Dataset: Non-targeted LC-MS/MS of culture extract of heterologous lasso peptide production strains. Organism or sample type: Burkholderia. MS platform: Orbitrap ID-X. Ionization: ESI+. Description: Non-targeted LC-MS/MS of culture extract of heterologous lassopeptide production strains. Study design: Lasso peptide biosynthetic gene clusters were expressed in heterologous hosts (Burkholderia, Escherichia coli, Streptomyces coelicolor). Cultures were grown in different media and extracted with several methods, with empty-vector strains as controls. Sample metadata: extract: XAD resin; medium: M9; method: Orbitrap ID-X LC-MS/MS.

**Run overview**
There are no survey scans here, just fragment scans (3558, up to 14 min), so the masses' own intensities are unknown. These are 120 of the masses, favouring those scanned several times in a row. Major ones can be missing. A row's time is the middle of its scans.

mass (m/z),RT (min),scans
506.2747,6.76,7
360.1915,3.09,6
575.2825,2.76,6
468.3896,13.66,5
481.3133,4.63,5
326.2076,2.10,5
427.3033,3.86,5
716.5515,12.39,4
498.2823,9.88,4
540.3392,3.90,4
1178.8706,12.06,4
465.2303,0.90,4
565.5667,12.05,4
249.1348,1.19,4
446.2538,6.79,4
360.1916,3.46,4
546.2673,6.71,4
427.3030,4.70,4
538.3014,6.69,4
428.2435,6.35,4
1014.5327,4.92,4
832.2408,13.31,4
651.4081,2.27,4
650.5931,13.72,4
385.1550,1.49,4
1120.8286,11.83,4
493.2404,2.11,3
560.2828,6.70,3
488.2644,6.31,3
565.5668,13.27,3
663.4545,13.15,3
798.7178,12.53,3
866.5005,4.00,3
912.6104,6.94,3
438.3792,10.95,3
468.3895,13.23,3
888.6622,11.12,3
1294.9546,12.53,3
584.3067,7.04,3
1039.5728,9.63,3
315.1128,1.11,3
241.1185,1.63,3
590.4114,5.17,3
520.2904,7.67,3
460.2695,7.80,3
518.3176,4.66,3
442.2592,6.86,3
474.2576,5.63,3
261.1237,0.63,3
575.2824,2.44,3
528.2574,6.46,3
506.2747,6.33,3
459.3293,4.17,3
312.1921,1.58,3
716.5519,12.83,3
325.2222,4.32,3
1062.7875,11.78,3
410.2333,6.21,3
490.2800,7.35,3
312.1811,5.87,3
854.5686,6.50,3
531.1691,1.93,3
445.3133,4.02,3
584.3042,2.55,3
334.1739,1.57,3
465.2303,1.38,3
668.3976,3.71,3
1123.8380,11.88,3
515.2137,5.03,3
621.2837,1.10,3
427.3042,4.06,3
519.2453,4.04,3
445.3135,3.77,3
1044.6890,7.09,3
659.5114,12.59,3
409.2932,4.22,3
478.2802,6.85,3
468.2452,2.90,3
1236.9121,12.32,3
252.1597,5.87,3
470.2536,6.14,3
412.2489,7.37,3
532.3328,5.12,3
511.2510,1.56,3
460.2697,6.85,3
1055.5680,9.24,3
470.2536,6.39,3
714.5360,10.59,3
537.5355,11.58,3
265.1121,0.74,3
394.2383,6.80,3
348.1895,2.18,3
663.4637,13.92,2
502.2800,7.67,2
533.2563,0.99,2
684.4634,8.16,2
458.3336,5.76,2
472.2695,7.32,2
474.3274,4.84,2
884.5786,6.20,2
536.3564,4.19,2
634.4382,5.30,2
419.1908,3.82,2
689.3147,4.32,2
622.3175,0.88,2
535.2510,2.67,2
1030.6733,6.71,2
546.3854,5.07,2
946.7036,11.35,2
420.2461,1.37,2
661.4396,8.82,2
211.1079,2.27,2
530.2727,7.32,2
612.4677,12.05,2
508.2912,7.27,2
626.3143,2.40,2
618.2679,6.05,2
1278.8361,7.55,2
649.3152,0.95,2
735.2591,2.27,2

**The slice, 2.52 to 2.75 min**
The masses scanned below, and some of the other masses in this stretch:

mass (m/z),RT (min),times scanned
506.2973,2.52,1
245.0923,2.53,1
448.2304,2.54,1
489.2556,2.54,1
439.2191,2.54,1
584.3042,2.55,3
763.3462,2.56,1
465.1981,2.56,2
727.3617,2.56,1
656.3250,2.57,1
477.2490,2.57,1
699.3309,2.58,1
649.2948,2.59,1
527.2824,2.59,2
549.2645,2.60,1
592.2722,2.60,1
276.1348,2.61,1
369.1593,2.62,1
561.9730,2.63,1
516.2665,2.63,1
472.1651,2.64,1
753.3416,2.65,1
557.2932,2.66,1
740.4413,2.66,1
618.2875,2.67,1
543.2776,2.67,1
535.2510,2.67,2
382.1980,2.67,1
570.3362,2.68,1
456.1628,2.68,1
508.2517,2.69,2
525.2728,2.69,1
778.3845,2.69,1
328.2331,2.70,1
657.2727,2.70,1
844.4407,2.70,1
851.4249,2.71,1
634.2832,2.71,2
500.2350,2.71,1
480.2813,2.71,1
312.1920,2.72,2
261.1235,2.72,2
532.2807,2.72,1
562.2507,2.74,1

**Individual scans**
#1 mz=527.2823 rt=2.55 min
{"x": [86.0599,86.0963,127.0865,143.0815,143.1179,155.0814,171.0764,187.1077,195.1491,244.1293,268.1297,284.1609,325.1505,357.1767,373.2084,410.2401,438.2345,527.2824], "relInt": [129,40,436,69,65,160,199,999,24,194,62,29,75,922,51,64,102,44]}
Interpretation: Likely formula C23H38N6O8 ([M+H]+, ion C23H39N6O8+). Confidence 0.97.
Fragment ions: 527.2824 C23H39N6O8+ precursor; 438.2345 C20H32N5O6+; 410.2401 C19H32N5O5+; 373.2084 C16H29N4O6+; 357.1767 C15H25N4O6+; 325.1505 C14H21N4O5+; 268.1297 C12H18N3O4+; 244.1293 C10H18N3O4+; 187.1077 C8H15N2O3+; 171.0764 C7H11N2O3+; 155.0814 C7H11N2O2+; 143.1179 C7H15N2O+; 143.0815 C6H11N2O2+; 127.0865 C6H11N2O+; 86.0599 C4H8NO+
Ranked candidates for C23H38N6O8 [M+H]+: 0.08 CC(C)CC(NC(=O)CN)C(=O)N1CC(O)CC1C(=O)NCC(=O)N1CCCC1C(=O)NC(C)C(=O)O (in silico); 0.04 CCC(C)C(NC(=O)CN)C(=O)N1CC(O)CC1C(=O)NCC(=O)N1CCCC1C(=O)NC(C)C(=O)O (in silico); 0.88 none of these

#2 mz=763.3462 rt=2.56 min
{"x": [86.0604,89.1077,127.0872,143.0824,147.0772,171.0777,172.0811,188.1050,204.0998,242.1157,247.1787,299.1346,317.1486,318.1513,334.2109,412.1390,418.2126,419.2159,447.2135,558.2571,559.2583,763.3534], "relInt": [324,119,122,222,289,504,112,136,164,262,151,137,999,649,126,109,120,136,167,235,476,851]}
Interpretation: By mass alone: 89.1077 C4H13N2+, 86.0604 C4H8NO+. No formula scored well. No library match.

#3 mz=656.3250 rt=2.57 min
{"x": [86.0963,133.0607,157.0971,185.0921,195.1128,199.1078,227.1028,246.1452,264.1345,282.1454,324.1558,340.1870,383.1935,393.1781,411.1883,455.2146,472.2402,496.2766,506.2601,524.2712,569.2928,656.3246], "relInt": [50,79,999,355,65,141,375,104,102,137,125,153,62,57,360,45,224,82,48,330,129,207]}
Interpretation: [M+H]+ of C28H45N7O11; a weak lead is CCC(C)C(NC(=O)C(CCC(=O)O)NC(=O)C1CCCN1C(=O)C1CCCN1C(=O)C(N)CO)C(=O)NC(CC(N)=O)C(=O)O or something close to it. Confidence 0.51.
Fragment ions: 656.3246 C28H46N7O11+ precursor; 569.2928 C25H41N6O9+; 524.2712 C24H38N5O8+; 496.2766 C23H38N5O7+; 472.2402 C20H34N5O8+; 264.1345 C13H18N3O3+; 199.1078 C9H15N2O3+; 195.1128 C10H15N2O2+; 185.0921 C8H13N2O3+; 157.0971 C7H13N2O2+; 133.0607 C4H9N2O3+; 86.0963 C5H12N+
Ranked candidates for C28H45N7O11 [M+H]+: 0.28 CCC(C)C(NC(=O)C(CCC(=O)O)NC(=O)C1CCCN1C(=O)C1CCCN1C(=O)C(N)CO)C(=O)NC(CC(N)=O)C(=O)O; 0.72 none of these

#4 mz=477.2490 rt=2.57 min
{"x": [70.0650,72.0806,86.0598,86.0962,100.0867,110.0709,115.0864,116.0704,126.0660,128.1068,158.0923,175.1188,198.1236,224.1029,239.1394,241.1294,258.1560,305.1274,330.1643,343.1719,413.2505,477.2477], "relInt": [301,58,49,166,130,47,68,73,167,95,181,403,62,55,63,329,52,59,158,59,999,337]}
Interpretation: By mass alone: 158.0923 C6H12N3O2+, 128.1068 C7H14NO+, 126.0660 C5H8N3O+, 116.0704 C5H10NO2+, 115.0864 C5H11N2O+, 100.0867 C4H10N3+, 86.0962 C5H12N+, 72.0806 C4H10N+, 70.0650 C4H8N+. Often a marker: 86.0962 (leucine or isoleucine immonium), 70.0650 (proline immonium); isomers are possible. Ranked ion formulas (unconfirmed): C19H37N6O6S+, score 0.16. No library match.

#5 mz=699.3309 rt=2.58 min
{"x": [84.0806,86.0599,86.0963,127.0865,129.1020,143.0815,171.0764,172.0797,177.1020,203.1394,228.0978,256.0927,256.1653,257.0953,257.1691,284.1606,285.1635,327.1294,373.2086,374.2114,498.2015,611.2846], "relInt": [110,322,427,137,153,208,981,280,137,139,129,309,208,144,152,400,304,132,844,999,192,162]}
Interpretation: By mass alone: 171.0764 C7H11N2O3+, 143.0815 C6H11N2O2+, 129.1020 C6H13N2O+, 127.0865 C6H11N2O+, 86.0963 C5H12N+, 86.0599 C4H8NO+, 84.0806 C5H10N+. Often a marker: 86.0963 (leucine or isoleucine immonium); isomers are possible. No formula scored well. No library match.

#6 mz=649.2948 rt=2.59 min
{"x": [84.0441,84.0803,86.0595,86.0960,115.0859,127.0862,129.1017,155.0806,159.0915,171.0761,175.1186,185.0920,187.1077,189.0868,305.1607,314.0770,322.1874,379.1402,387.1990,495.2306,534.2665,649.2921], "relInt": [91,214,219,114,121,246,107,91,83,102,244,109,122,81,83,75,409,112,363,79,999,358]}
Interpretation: By mass alone: 171.0761 C7H11N2O3+, 159.0915 C10H11N2+, 129.1017 C6H13N2O+, 127.0862 C6H11N2O+, 86.0960 C5H12N+, 86.0595 C4H8NO+, 84.0803 C5H10N+, 84.0441 C4H6NO+. Often a marker: 84.0803 (lysine or pipecolate immonium); isomers are possible. No formula scored well. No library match.

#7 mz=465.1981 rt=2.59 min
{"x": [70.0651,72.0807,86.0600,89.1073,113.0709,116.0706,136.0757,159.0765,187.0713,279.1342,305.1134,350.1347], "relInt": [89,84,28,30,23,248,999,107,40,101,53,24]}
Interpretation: Likely formula C21H28N4O8 ([M+H]+, ion C21H29N4O8+). Confidence 0.99.
Fragment ions: 305.1134 C15H17N2O5+; 279.1342 C14H19N2O4+; 159.0765 C6H11N2O3+; 136.0757 C8H10NO+; 116.0706 C5H10NO2+; 72.0807 C4H10N+; 70.0651 C4H8N+

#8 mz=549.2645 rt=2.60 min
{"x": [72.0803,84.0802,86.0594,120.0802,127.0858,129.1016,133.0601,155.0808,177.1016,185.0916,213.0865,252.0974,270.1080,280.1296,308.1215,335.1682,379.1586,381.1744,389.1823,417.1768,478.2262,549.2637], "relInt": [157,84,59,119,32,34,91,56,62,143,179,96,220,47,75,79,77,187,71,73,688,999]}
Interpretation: Appears at about the same time as scan 1, and together they fit one molecule, C23H38N6O8, as [M+H]+ there and [M+Na]+ here. That would make the ion C23H38N6NaO8+.
Fragment ions: 549.2637 C23H38N6NaO8+ precursor; 478.2262 C20H33N5NaO7+; 417.1768 C20H25N4O6+; 381.1744 C15H26N4NaO6+; 379.1586 C15H24N4NaO6+; 308.1215 C12H19N3NaO5+; 270.1080 C11H16N3O5+; 252.0974 C11H14N3O4+; 185.0916 C8H13N2O3+; 177.1016 C10H13N2O+; 155.0808 C7H11N2O2+; 133.0601 C4H9N2O3+; 129.1016 C6H13N2O+; 127.0858 C6H11N2O+; 120.0802 C8H10N+; 86.0594 C4H8NO+; 84.0802 C5H10N+; 72.0803 C4H10N+

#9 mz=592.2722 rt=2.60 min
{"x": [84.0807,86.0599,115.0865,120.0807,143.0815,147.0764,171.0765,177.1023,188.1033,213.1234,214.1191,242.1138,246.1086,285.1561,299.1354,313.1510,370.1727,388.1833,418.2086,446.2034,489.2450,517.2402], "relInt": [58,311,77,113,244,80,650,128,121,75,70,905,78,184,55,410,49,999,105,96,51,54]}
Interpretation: Likely formula C26H37N7O9 ([M+H]+, ion C26H38N7O9+). Confidence 0.82.
Fragment ions: 517.2402 C24H33N6O7+; 489.2450 C23H33N6O6+; 446.2034 C21H28N5O6+; 418.2086 C20H28N5O5+; 388.1833 C15H26N5O7+; 370.1727 C15H24N5O6+; 313.1510 C13H21N4O5+; 299.1354 C12H19N4O5+; 285.1561 C12H21N4O4+; 214.1191 C9H16N3O3+; 213.1234 C10H17N2O3+; 188.1033 C7H14N3O3+; 177.1023 C10H13N2O+; 171.0765 C7H11N2O3+; 147.0764 C5H11N2O3+; 143.0815 C6H11N2O2+; 120.0807 C8H10N+; 115.0865 C5H11N2O+; 86.0599 C4H8NO+; 84.0807 C5H10N+
Ranked candidates for C26H37N7O9 [M+H]+: 0.15 CC(NC(=O)CNC(=O)C1CC(O)CN1C(=O)C(Cc1ccccc1)NC(=O)CN)C(=O)NC(C)C(=O)NCC(=O)O (in silico); 0.85 none of these

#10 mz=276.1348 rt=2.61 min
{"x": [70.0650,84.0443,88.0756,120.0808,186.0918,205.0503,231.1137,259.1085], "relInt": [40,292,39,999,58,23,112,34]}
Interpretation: [M+H]+ of C14H17N3O3; a weak lead is Cyclo(S-Phe-S-Gln), NC(=O)CCC1NC(=O)C(Cc2ccccc2)NC1=O or something close to it. Confidence 0.64.
Fragment ions: 186.0918 C12H12NO+; 120.0808 C8H10N+; 84.0443 C4H6NO+; 70.0650 C4H8N+

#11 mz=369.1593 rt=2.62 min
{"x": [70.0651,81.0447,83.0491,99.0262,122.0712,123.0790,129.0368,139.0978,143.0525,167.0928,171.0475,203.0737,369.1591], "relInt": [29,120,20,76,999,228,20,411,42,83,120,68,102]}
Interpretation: By mass alone: 167.0928 C7H11N4O+, 139.0978 C6H11N4+, 122.0712 C6H8N3+, 81.0447 C4H5N2+. Ranked ion formulas (unconfirmed): C16H25N4O4S+, score 0.44. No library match.

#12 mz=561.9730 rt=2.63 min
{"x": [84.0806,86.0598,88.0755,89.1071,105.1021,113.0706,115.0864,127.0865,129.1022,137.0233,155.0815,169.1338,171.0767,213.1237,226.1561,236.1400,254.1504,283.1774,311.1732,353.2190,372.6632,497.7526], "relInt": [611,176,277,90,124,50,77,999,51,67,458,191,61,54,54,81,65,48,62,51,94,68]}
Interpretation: By mass alone: 171.0767 C7H11N2O3+, 169.1338 C9H17N2O+, 155.0815 C7H11N2O2+, 129.1022 C6H13N2O+, 127.0865 C6H11N2O+, 115.0864 C5H11N2O+, 105.1021 C4H13N2O+, 89.1071 C4H13N2+, 88.0755 C4H10NO+, 86.0598 C4H8NO+, 84.0806 C5H10N+. Often a marker: 84.0806 (lysine or pipecolate immonium); isomers are possible. No formula scored well. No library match.

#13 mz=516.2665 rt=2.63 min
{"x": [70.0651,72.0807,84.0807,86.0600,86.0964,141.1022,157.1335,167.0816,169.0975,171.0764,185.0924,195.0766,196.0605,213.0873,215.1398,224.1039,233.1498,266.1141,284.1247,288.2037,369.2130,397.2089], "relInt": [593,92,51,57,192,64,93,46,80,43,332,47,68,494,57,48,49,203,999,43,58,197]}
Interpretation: Likely formula C22H37N5O9 ([M+H]+, ion C22H38N5O9+). Confidence 0.95.
Fragment ions: 369.2130 C17H29N4O5+; 288.2037 C12H26N5O3+; 284.1247 C12H18N3O5+; 266.1141 C12H16N3O4+; 233.1498 C10H21N2O4+; 215.1398 C10H19N2O3+; 213.0873 C9H13N2O4+; 196.0605 C9H10NO4+; 195.0766 C9H11N2O3+; 185.0924 C8H13N2O3+; 171.0764 C7H11N2O3+; 169.0975 C8H13N2O2+; 167.0816 C8H11N2O2+; 157.1335 C8H17N2O+; 141.1022 C7H13N2O+; 86.0964 C5H12N+; 86.0600 C4H8NO+; 84.0807 C5H10N+; 72.0807 C4H10N+; 70.0651 C4H8N+

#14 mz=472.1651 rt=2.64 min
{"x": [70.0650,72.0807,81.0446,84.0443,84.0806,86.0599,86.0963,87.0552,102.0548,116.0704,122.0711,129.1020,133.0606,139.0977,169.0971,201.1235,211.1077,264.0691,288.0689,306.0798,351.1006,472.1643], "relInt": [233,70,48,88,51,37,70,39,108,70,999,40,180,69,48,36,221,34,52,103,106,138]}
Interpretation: By mass alone: 139.0977 C6H11N4+, 122.0711 C6H8N3+, 116.0704 C5H10NO2+, 102.0548 C4H8NO2+, 86.0963 C5H12N+, 84.0806 C5H10N+, 84.0443 C4H6NO+, 72.0807 C4H10N+, 70.0650 C4H8N+. Often a marker: 70.0650 (proline immonium); isomers are possible. Ranked ion formulas (unconfirmed): C22H26N5O5S+, score 0.39. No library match.

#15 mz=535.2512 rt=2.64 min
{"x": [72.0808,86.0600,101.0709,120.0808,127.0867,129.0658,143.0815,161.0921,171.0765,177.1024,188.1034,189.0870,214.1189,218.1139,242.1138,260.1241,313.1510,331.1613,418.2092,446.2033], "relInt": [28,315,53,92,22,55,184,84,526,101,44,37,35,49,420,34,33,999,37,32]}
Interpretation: Likely formula C24H34N6O8 ([M+H]+, ion C24H35N6O8+). Confidence 0.98.
Fragment ions: 331.1613 C13H23N4O6+; 242.1138 C10H16N3O4+; 218.1139 C8H16N3O4+; 188.1034 C7H14N3O3+; 177.1024 C10H13N2O+; 171.0765 C7H11N2O3+; 161.0921 C6H13N2O3+; 143.0815 C6H11N2O2+; 129.0658 C5H9N2O2+; 120.0808 C8H10N+; 101.0709 C4H9N2O+; 86.0600 C4H8NO+
Ranked candidates for C24H34N6O8 [M+H]+: 0.19 CC(NC(=O)C(C)NC(=O)CNC(=O)C1CC(O)CN1C(=O)C(Cc1ccccc1)NC(=O)CN)C(=O)O (in silico); 0.81 none of these

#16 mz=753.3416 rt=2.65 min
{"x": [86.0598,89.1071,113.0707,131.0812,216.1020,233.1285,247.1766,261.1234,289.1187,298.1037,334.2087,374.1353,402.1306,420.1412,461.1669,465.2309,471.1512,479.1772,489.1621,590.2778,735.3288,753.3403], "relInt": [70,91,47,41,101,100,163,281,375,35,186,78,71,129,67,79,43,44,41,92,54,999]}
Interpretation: Mass differences fit H2O to 735.3288. By mass alone: 131.0812 C5H11N2O2+, 113.0707 C5H9N2O+, 89.1071 C4H13N2+, 86.0598 C4H8NO+. No formula scored well. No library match.

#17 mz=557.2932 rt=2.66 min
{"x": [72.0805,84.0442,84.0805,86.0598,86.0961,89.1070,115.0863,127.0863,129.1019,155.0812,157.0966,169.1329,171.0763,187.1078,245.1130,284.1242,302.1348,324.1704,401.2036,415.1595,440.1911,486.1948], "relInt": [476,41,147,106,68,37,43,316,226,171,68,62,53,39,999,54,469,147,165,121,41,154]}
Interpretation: Likely formula C24H40N6O9 ([M+H]+, ion C24H41N6O9+). Confidence 0.76.
Fragment ions: 415.1595 C17H25N3O9+•; 401.2036 C17H29N4O7+; 302.1348 C12H20N3O6+; 284.1242 C12H18N3O5+; 245.1130 C10H17N2O5+; 171.0763 C7H11N2O3+; 169.1329 C9H17N2O+; 157.0966 C7H13N2O2+; 155.0812 C7H11N2O2+; 129.1019 C6H13N2O+; 127.0863 C6H11N2O+; 115.0863 C5H11N2O+; 86.0961 C5H12N+; 86.0598 C4H8NO+; 84.0805 C5H10N+; 84.0442 C4H6NO+; 72.0805 C4H10N+
Ranked candidates for C24H40N6O9 [M+H]+: 0.15 CC(C)C(NC(=O)CN)C(=O)NC(C(=O)NCC(=O)N1CCCC1C(=O)NC(CCC(=O)O)C(=O)O)C(C)C (in silico); 0.85 none of these

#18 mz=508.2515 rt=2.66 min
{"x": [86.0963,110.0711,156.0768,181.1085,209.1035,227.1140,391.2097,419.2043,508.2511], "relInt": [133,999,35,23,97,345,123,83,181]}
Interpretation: Likely formula C22H33N7O7 ([M+H]+, ion C22H34N7O7+). Confidence 0.96.
Fragment ions: 508.2511 C22H34N7O7+ precursor; 419.2043 C19H27N6O5+; 227.1140 C9H15N4O3+; 209.1035 C9H13N4O2+; 110.0711 C5H8N3+; 86.0963 C5H12N+
Ranked candidates for C22H33N7O7 [M+H]+: 0.21 CCC(C)C(NC(=O)CNC(=O)C1CCC(=O)N1)C(=O)NC(Cc1cnc[nH]1)C(=O)NC(C)C(=O)O (in silico); 0.79 none of these

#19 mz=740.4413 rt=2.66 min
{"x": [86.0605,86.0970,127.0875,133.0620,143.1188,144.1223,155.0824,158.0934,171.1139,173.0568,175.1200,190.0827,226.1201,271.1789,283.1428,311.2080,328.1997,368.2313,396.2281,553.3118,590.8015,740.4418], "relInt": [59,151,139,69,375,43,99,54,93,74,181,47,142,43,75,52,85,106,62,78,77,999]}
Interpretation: No formula scored well. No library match.

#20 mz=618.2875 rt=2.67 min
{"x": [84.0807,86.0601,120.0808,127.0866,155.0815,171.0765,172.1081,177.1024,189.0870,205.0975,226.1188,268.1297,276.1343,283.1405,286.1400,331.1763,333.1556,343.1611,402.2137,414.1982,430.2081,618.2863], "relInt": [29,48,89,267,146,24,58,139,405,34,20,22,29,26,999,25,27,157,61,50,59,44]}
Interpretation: By mass alone: 172.1081 C7H14N3O2+, 155.0815 C7H11N2O2+, 127.0866 C6H11N2O+, 120.0808 C8H10N+. No formula scored well. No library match.

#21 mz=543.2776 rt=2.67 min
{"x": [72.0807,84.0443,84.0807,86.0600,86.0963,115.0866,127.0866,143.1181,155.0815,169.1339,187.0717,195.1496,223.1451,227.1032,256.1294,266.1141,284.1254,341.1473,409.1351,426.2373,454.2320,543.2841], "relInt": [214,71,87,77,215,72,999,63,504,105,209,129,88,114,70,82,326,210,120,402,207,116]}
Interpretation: Likely formula C23H38N6O9 ([M+H]+, ion C23H39N6O9+). A better scan would help confirm this. Confidence 0.75.
Fragment ions: 426.2373 C22H30N6O3+•; 341.1473 C16H23NO7+•; 284.1254 C14H20O6+•; 266.1141 C12H16N3O4+; 256.1294 C11H18N3O4+; 195.1496 C11H19N2O+; 169.1339 C9H17N2O+; 155.0815 C7H11N2O2+; 143.1181 C7H15N2O+; 127.0866 C6H11N2O+; 115.0866 C5H11N2O+; 86.0963 C5H12N+; 86.0600 C4H8NO+; 84.0807 C5H10N+; 84.0443 C4H6NO+; 72.0807 C4H10N+

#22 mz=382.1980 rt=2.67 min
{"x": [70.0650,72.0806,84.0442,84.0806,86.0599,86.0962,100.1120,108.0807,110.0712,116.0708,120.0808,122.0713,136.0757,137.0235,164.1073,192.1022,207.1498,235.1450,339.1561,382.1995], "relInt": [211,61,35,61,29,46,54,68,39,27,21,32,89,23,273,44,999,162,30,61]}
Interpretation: Best ion formula, uncertain: C18H28N3O6+. This ion alone may not settle the call. Confidence 0.74.
Fragment ions: 382.1995 C18H28N3O6+ precursor; 207.1498 C12H19N2O+; 192.1022 C11H14NO2+; 164.1073 C10H14NO+; 136.0757 C8H10NO+; 108.0807 C7H10N+; 100.1120 C6H14N+; 86.0962 C5H12N+; 84.0806 C5H10N+; 72.0806 C4H10N+; 70.0650 C4H8N+

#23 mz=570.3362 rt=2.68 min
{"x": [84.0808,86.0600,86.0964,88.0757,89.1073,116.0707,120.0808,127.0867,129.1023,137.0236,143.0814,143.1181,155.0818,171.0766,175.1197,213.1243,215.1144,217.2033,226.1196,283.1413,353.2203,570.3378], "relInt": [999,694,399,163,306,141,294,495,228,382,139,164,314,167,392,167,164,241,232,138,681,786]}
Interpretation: By mass alone: 171.0766 C7H11N2O3+, 155.0818 C7H11N2O2+, 143.1181 C7H15N2O+, 143.0814 C6H11N2O2+, 129.1023 C6H13N2O+, 127.0867 C6H11N2O+, 120.0808 C8H10N+, 116.0707 C5H10NO2+, 89.1073 C4H13N2+, 88.0757 C4H10NO+, 86.0964 C5H12N+, 86.0600 C4H8NO+, 84.0808 C5H10N+. Often a marker: 120.0808 (phenylalanine immonium), 86.0964 (leucine or isoleucine immonium), 84.0808 (lysine or pipecolate immonium); isomers are possible. No formula scored well. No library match.

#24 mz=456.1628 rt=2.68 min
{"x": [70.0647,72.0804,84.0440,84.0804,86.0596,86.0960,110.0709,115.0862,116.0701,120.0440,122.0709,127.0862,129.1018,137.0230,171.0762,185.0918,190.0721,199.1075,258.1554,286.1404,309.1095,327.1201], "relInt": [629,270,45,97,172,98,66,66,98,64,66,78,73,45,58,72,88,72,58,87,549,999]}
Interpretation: Likely formula C20H21N7O6 ([M+H]+, ion C20H22N7O6+). Confidence 0.99. Class: Carboxylic acids and derivatives.
Fragment ions: 327.1201 C15H15N6O3+; 309.1095 C15H13N6O2+; 199.1075 C9H15N2O3+; 190.0721 C8H8N5O+; 185.0918 C8H13N2O3+; 171.0762 C7H11N2O3+; 137.0230 C7H5O3+; 129.1018 C6H13N2O+; 127.0862 C6H11N2O+; 122.0709 C6H8N3+; 120.0440 C7H6NO+; 116.0701 C5H10NO2+; 115.0862 C5H11N2O+; 110.0709 C5H8N3+; 86.0960 C5H12N+; 86.0596 C4H8NO+; 84.0804 C5H10N+; 84.0440 C4H6NO+; 72.0804 C4H10N+; 70.0647 C4H8N+

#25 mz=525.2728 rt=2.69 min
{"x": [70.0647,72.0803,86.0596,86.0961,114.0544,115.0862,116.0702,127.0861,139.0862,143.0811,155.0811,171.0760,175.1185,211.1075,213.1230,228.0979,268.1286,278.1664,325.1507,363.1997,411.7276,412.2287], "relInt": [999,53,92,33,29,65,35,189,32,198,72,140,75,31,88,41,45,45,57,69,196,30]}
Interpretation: By mass alone: 171.0760 C7H11N2O3+, 155.0811 C7H11N2O2+, 143.0811 C6H11N2O2+, 127.0861 C6H11N2O+, 115.0862 C5H11N2O+, 86.0596 C4H8NO+, 72.0803 C4H10N+, 70.0647 C4H8N+. Often a marker: 70.0647 (proline immonium); isomers are possible. No formula scored well. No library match.

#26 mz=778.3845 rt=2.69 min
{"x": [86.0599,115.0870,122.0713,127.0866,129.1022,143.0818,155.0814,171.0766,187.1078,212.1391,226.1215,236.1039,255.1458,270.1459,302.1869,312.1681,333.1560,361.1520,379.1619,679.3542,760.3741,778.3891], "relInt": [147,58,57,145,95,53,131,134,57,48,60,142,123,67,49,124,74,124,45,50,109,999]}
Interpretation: Mass differences fit H2O to 760.3741. By mass alone: 171.0766 C7H11N2O3+, 155.0814 C7H11N2O2+, 143.0818 C6H11N2O2+, 129.1022 C6H13N2O+, 127.0866 C6H11N2O+, 122.0713 C6H8N3+, 115.0870 C5H11N2O+, 86.0599 C4H8NO+. No formula scored well. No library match.

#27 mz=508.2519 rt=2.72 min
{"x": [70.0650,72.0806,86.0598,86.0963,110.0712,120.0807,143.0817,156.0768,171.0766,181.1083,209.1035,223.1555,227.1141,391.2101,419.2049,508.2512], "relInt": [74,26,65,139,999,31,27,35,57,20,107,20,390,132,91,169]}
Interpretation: Likely formula C22H33N7O7 ([M+H]+, ion C22H34N7O7+). Confidence 0.95.
Fragment ions: 508.2512 C22H34N7O7+ precursor; 227.1141 C9H15N4O3+; 209.1035 C9H13N4O2+; 171.0766 C7H11N2O3+; 110.0712 C5H8N3+; 86.0963 C5H12N+; 86.0598 C4H8NO+; 70.0650 C4H8N+
Ranked candidates for C22H33N7O7 [M+H]+: 0.21 CCC(C)C(NC(=O)CNC(=O)C1CCC(=O)N1)C(=O)NC(Cc1cnc[nH]1)C(=O)NC(C)C(=O)O (in silico); 0.79 none of these

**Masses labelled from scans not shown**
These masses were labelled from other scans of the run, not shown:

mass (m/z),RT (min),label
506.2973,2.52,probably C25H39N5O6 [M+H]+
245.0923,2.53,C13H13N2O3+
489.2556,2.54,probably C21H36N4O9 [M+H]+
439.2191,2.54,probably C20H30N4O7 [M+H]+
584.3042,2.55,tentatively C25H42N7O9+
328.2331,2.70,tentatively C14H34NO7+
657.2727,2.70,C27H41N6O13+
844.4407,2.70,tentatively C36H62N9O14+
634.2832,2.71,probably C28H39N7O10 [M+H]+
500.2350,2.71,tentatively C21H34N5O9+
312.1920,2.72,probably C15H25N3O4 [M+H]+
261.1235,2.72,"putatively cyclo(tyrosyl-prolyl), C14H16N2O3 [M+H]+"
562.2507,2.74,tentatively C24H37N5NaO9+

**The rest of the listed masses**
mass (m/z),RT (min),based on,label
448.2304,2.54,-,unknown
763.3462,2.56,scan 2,unknown
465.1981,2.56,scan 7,probably C21H28N4O8 [M+H]+
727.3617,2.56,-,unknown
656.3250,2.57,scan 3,"tentatively CCC(C)C(NC(=O)C(CCC(=O)O)NC(=O)C1CCCN1C(=O)C1CCCN1C(=O)C(N)CO)C(=O)NC(CC(N)=O)C(=O)O or an isomer, C28H45N7O11 [M+H]+"
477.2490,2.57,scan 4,unknown
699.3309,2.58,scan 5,unknown
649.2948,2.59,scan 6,unknown
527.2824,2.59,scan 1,probably C23H38N6O8 [M+H]+
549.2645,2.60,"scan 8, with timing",probably [M+Na]+ of the molecule that gives 527.2824 (C23H38N6O8)
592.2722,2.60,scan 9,probably C26H37N7O9 [M+H]+
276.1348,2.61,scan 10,"tentatively Cyclo(S-Phe-S-Gln) or an isomer, C14H17N3O3 [M+H]+"
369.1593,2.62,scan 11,unknown
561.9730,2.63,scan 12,unknown
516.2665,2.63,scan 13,probably C22H37N5O9 [M+H]+
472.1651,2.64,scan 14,unknown
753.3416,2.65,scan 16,unknown
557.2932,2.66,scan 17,probably C24H40N6O9 [M+H]+
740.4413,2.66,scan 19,unknown
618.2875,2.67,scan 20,unknown
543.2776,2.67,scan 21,probably C23H38N6O9 [M+H]+
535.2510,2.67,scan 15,probably C24H34N6O8 [M+H]+
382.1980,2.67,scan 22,tentatively C18H28N3O6+
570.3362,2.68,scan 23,unknown
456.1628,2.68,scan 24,probably C20H21N7O6 [M+H]+
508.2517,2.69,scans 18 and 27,probably C22H33N7O7 [M+H]+
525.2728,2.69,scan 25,unknown
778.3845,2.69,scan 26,unknown
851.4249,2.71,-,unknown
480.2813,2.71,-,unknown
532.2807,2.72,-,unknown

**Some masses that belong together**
- At 2.59 min, 2 masses probably come from one molecule, C23H38N6O8: 527.2824 [M+H]+ and 549.2645 [M+Na]+.